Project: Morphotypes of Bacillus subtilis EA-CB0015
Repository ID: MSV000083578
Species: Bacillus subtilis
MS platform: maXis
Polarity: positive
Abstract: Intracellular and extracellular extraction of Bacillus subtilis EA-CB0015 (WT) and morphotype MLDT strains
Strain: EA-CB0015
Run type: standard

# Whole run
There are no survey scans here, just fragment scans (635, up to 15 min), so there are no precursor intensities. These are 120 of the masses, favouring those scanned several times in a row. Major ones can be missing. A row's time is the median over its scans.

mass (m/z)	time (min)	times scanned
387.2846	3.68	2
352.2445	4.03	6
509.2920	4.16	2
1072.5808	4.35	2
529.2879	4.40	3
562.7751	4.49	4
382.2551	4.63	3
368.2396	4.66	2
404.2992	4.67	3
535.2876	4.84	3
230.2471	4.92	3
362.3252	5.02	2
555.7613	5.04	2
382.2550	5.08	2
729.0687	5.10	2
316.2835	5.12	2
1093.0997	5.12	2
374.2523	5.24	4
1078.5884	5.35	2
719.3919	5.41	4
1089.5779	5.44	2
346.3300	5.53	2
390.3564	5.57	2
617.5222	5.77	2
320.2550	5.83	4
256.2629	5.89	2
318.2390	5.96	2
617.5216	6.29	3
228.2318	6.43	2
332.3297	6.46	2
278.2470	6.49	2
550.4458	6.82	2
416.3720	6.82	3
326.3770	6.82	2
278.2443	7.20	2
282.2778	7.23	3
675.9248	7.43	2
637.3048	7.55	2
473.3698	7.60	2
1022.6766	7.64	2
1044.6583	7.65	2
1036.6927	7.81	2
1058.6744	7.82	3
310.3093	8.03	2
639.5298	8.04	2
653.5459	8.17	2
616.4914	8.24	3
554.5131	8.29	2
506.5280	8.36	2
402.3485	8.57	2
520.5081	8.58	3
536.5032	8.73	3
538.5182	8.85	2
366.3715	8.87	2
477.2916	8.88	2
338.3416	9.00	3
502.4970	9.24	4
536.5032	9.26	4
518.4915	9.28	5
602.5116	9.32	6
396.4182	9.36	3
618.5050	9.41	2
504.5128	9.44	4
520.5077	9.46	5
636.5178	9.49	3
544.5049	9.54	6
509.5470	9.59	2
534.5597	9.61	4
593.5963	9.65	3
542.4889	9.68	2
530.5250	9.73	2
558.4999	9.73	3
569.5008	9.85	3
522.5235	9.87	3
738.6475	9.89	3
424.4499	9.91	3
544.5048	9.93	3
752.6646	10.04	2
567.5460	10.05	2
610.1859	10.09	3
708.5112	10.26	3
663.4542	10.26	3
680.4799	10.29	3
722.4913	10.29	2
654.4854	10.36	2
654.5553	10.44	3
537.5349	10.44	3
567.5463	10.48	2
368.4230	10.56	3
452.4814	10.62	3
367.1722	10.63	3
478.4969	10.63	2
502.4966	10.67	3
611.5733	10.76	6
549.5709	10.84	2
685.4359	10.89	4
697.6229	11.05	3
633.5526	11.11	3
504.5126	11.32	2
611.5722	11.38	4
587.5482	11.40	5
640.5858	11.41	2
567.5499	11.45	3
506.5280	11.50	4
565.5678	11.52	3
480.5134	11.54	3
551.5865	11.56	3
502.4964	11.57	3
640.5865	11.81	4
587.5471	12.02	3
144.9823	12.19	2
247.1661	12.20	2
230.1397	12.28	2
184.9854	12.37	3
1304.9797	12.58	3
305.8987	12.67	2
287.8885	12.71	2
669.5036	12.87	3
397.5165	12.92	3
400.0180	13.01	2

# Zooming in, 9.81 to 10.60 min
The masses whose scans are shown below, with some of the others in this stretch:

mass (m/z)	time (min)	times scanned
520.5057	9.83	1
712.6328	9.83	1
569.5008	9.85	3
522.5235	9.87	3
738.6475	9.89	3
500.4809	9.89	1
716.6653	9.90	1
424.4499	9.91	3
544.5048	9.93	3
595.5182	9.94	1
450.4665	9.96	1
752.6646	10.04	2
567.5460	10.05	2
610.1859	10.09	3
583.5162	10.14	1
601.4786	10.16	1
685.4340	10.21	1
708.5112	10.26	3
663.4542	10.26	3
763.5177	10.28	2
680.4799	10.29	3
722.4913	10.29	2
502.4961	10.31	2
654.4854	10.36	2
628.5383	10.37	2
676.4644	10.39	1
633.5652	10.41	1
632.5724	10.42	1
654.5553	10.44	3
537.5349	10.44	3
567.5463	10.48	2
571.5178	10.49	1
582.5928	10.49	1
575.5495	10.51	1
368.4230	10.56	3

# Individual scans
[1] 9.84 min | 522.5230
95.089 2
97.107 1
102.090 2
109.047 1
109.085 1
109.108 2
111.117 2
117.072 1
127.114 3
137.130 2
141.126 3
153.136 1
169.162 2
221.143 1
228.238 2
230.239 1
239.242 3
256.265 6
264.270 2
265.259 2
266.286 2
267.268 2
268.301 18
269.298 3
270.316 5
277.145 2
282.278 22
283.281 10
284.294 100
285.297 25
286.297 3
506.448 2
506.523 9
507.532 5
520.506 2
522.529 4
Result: Best ion formula, uncertain: C34H68NO2+. Confidence 0.79.

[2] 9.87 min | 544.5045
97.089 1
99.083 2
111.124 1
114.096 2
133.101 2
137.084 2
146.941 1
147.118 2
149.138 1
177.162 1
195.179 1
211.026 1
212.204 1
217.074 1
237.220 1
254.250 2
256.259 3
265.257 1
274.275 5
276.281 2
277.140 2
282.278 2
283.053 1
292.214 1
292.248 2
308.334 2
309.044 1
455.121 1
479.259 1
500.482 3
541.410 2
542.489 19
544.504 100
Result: Best ion formula, uncertain: C34H67NNaO2+. This ion alone may not settle the call.

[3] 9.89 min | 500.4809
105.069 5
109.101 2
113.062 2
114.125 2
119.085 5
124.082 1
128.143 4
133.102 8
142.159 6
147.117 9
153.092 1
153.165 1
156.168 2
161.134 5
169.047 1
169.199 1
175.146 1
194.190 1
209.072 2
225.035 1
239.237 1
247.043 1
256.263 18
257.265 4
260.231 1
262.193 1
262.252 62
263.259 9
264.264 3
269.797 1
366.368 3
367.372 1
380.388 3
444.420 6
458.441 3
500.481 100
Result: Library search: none. Tentative formulas, best first: C34H62NO+ 0.75. If right, neutral C34H61NO, [M+H]+. Under C34H62NO+: assigned ions: 444.420 C30H54NO+, 262.252 C18H32N+, 256.263 C16H34NO+, 147.117 C11H15+, 142.159 C9H20N+, 133.102 C10H13+.

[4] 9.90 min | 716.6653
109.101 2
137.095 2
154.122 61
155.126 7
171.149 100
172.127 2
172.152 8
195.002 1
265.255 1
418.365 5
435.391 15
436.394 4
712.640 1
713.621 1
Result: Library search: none. Tentative formulas, best first: C45H86N3O3+ 0.44.

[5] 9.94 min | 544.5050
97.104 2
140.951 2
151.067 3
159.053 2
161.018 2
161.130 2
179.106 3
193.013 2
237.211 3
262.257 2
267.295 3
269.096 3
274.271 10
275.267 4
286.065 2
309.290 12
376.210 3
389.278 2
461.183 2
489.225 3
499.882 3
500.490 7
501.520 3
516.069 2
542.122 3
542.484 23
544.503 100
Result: Best ion formula, uncertain: C34H67NNaO2+. This ion alone may not settle the call.

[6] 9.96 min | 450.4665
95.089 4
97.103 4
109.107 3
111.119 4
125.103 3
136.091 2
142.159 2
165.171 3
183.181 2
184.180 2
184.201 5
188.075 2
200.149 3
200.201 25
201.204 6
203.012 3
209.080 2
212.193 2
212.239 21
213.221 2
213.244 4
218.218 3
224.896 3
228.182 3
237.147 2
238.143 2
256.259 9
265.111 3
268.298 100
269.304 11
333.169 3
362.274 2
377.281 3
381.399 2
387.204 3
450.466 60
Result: Fragments: 268.298 C18H38N+, 200.201 C12H26NO+. Likely formula C30H59NO ([M+H]+, ion C30H60NO+). Confidence 0.80.
Structure candidates for C30H59NO [M+H]+, most likely first:
0.20 N-[(Z)-octadec-9-enyl]dodecanamide, CCCCCCCCC=CCCCCCCCCNC(=O)CCCCCCCCCCC
0.80 none of these

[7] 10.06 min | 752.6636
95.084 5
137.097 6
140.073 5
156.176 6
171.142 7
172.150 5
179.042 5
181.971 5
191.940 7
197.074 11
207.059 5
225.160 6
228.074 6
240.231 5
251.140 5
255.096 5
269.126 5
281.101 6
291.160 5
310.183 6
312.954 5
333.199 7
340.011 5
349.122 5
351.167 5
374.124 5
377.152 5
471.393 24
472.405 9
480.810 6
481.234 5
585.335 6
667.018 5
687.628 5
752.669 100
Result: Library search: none. No formula scored well. By mass alone: 156.176 C10H22N+, 137.097 C9H13O+.

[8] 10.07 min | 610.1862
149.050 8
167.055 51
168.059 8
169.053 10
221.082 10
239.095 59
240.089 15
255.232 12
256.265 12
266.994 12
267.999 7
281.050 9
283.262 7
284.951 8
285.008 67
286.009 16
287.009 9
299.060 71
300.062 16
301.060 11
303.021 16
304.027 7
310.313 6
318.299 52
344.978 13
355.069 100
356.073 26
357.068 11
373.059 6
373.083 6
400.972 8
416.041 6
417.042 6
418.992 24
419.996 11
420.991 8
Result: Likely siloxane background ion. Confidence 0.95.

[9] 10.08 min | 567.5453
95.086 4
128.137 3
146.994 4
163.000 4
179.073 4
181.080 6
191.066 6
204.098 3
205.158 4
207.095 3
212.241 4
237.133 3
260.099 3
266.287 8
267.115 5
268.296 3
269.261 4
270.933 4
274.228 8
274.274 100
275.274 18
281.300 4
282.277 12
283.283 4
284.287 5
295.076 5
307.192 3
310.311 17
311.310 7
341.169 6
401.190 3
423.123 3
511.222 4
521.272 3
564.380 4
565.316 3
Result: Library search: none. Tentative formulas, best first: C35H71N2O3+ 0.58. If right, neutral C35H70N2O3, [M+H]+. Under C35H71N2O3+: peaks explained: 310.311 C20H40NO+, 274.274 C16H36NO2+.

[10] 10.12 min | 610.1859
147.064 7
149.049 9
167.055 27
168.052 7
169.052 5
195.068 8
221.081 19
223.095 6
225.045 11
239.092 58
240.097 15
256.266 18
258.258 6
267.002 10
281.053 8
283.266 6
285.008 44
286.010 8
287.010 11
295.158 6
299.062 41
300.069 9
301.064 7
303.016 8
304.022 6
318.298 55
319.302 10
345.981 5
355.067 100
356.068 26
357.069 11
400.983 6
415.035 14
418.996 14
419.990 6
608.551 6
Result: Likely siloxane background ion. A better scan would help confirm this. Confidence 0.93.

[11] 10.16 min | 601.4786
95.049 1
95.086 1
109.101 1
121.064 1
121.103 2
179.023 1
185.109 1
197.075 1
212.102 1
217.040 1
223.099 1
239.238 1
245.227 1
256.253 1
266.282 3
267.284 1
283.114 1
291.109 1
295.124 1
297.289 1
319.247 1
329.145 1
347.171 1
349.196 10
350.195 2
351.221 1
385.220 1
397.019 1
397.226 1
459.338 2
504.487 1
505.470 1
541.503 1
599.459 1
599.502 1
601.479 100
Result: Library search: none. No formula scored well. By mass alone: 109.101 C8H13+, 95.086 C7H11+.

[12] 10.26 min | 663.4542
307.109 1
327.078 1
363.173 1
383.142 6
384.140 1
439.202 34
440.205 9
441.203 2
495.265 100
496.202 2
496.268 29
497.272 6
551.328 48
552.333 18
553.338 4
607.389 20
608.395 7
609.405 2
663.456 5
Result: Assigned ions: 551.328 C34H48O4P+, 495.265 C30H40O4P+, 439.202 C26H32O4P+. Tris(2,4-di-tert-butylphenyl)phosphate, C42H63O4P, [M+H]+, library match (level 2). SMILES CC(C)(C)c1ccc(OP(=O)(Oc2ccc(C(C)(C)C)cc2C(C)(C)C)Oc2ccc(C(C)(C)C)cc2C(C)(C)C)c(C(C)(C)C)c1. Compound class: Organic phosphoric acids and derivatives.

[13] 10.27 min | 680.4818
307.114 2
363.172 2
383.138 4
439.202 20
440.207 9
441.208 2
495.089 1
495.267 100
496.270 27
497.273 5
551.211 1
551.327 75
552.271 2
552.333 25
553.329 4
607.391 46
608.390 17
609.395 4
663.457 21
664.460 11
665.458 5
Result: Appears at about the same time as scan 12, and the two masses fit one molecule, C42H63O4P, as [M+H]+ there and [M+NH4]+ here. Fragment formulas: 551.327 C34H48O4P+, 495.267 C30H40O4P+. Likely Tris(2,4-di-tert-butylphenyl)phosphate, CC(C)(C)c1ccc(OP(=O)(Oc2ccc(C(C)(C)C)cc2C(C)(C)C)Oc2ccc(C(C)(C)C)cc2C(C)(C)C)c(C(C)(C)C)c1 (C42H63O4P, [M+NH4]+). Confidence 0.80. Class: Organic phosphoric acids and derivatives.
Structure candidates for C42H63O4P [M+NH4]+, most likely first:
0.80 Tris(2,4-di-tert-butylphenyl)phosphate, CC(C)(C)c1ccc(OP(=O)(Oc2ccc(C(C)(C)C)cc2C(C)(C)C)Oc2ccc(C(C)(C)C)cc2C(C)(C)C)c(C(C)(C)C)c1
0.20 none of these

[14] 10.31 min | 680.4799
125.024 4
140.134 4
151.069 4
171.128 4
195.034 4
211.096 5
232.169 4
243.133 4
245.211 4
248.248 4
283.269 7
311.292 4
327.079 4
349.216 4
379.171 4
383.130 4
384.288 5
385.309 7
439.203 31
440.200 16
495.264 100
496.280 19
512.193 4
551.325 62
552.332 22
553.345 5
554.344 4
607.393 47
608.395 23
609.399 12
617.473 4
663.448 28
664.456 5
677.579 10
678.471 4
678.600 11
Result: Elutes with scan 12, and together they fit one molecule, C42H63O4P, as [M+H]+ there and [M+NH4]+ here. Likely Tris(2,4-di-tert-butylphenyl)phosphate, CC(C)(C)c1ccc(OP(=O)(Oc2ccc(C(C)(C)C)cc2C(C)(C)C)Oc2ccc(C(C)(C)C)cc2C(C)(C)C)c(C(C)(C)C)c1 (C42H63O4P, [M+NH4]+). Confidence 0.80. Class: Organic phosphoric acids and derivatives.
Structure candidates for C42H63O4P [M+NH4]+, most likely first:
0.80 Tris(2,4-di-tert-butylphenyl)phosphate, CC(C)(C)c1ccc(OP(=O)(Oc2ccc(C(C)(C)C)cc2C(C)(C)C)Oc2ccc(C(C)(C)C)cc2C(C)(C)C)c(C(C)(C)C)c1
0.20 none of these

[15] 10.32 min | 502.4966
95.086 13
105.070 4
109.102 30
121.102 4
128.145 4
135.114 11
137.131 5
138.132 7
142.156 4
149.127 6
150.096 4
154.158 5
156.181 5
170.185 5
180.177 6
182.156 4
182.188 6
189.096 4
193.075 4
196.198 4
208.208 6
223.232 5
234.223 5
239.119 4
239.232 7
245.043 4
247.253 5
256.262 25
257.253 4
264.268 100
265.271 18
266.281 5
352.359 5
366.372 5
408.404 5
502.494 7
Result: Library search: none. Tentative formulas, best first: C34H64NO+ 0.66. By mass alone: 154.158 C10H20N+, 109.102 C8H13+, 95.086 C7H11+.

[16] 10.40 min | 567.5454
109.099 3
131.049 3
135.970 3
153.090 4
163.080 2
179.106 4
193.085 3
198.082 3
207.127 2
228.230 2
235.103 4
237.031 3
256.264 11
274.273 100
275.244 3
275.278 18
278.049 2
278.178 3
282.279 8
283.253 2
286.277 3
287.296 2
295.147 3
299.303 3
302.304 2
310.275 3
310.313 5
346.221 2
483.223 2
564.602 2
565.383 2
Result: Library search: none. Tentative formulas, best first: C35H71N2O3+ 0.40.

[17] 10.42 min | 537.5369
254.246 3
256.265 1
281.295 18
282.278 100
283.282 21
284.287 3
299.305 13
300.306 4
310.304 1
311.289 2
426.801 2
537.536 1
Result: Fragment formulas: 282.278 C18H36NO+, 281.295 C18H37N2+. [M+H]+ of C34H68N2O2; a weak lead is N-[2-(hexadecanoylamino)ethyl]hexadecanamide, CCCCCCCCCCCCCCCC(=O)NCCNC(=O)CCCCCCCCCCCCCCC or something close to it. Confidence 0.68. Class: Fatty Acyls.

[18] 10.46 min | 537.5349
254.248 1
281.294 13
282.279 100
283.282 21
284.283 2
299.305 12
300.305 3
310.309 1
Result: Peaks explained: 299.305 C18H39N2O+, 282.279 C18H36NO+, 281.294 C18H37N2+. [M+H]+ of C34H68N2O2; a weak lead is N-[2-(hexadecanoylamino)ethyl]hexadecanamide, CCCCCCCCCCCCCCCC(=O)NCCNC(=O)CCCCCCCCCCCCCCC or something close to it. Confidence 0.68. Class: Fatty Acyls.

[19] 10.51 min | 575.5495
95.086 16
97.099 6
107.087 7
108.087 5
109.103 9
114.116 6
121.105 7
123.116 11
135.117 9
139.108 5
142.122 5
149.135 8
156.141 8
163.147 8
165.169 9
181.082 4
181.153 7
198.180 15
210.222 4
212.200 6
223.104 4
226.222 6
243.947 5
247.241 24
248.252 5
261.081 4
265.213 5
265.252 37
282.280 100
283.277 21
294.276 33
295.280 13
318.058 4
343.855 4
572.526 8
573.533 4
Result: Assigned product ions: 282.280 C18H36NO+, 265.252 C18H33O+. [M+H]+ of C37H70N2O2; a weak lead is N-[[[(E)-octadec-9-enoyl]amino]methyl]octadec-9-enamide, CCCCCCCCC=CCCCCCCCC(=O)NCNC(=O)CCCCCCCC=CCCCCCCCC or something close to it. Confidence 0.69.

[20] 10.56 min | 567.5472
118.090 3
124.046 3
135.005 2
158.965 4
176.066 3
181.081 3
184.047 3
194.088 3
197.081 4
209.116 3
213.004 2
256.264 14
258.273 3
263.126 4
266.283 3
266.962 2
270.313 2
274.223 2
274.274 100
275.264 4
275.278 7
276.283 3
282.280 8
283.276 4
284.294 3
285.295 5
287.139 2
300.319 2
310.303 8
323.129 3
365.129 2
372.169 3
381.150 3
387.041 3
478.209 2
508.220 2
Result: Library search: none. Tentative formulas, best first: C35H71N2O3+ 0.20.

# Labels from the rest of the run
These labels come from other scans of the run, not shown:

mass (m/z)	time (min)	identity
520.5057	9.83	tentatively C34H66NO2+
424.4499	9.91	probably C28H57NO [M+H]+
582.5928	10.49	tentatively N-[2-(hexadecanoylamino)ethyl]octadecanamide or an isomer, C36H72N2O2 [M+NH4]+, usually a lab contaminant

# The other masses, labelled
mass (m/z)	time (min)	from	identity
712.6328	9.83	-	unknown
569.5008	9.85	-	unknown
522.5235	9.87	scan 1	tentatively C34H68NO2+
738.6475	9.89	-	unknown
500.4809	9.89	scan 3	unknown
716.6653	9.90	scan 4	unknown
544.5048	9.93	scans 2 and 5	tentatively C34H67NNaO2+
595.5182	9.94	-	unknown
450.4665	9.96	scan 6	probably C30H59NO [M+H]+
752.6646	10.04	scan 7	unknown
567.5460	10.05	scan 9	unknown
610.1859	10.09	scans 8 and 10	probably a siloxane background ion
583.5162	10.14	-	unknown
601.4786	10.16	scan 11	unknown
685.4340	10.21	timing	probably [M+Na]+ of the molecule that gives 663.4542 (putatively Tris(2,4-di-tert-butylphenyl)phosphate), usually a lab contaminant
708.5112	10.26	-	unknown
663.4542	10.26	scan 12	putatively Tris(2,4-di-tert-butylphenyl)phosphate, C42H63O4P [M+H]+, usually a lab contaminant
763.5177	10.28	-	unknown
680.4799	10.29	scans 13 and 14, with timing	probably [M+NH4]+ of the molecule that gives 663.4542 (putatively Tris(2,4-di-tert-butylphenyl)phosphate), usually a lab contaminant
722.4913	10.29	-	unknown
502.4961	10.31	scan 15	unknown
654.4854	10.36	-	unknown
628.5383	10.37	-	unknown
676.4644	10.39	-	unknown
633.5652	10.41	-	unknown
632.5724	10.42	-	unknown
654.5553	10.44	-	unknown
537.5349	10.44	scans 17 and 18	tentatively N-[2-(hexadecanoylamino)ethyl]hexadecanamide or an isomer, C34H68N2O2 [M+H]+, usually a lab contaminant
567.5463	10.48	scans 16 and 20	unknown
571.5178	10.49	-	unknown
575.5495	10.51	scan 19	tentatively N-[[[(E)-octadec-9-enoyl]amino]methyl]octadec-9-enamide or an isomer, C37H70N2O2 [M+H]+, usually a lab contaminant
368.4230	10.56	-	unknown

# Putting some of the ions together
- At 10.26 min, 3 masses probably come from one molecule, putatively Tris(2,4-di-tert-butylphenyl)phosphate (C42H63O4P), usually a lab contaminant: 663.4542 [M+H]+, 685.4340 [M+Na]+ and 680.4799 [M+NH4]+.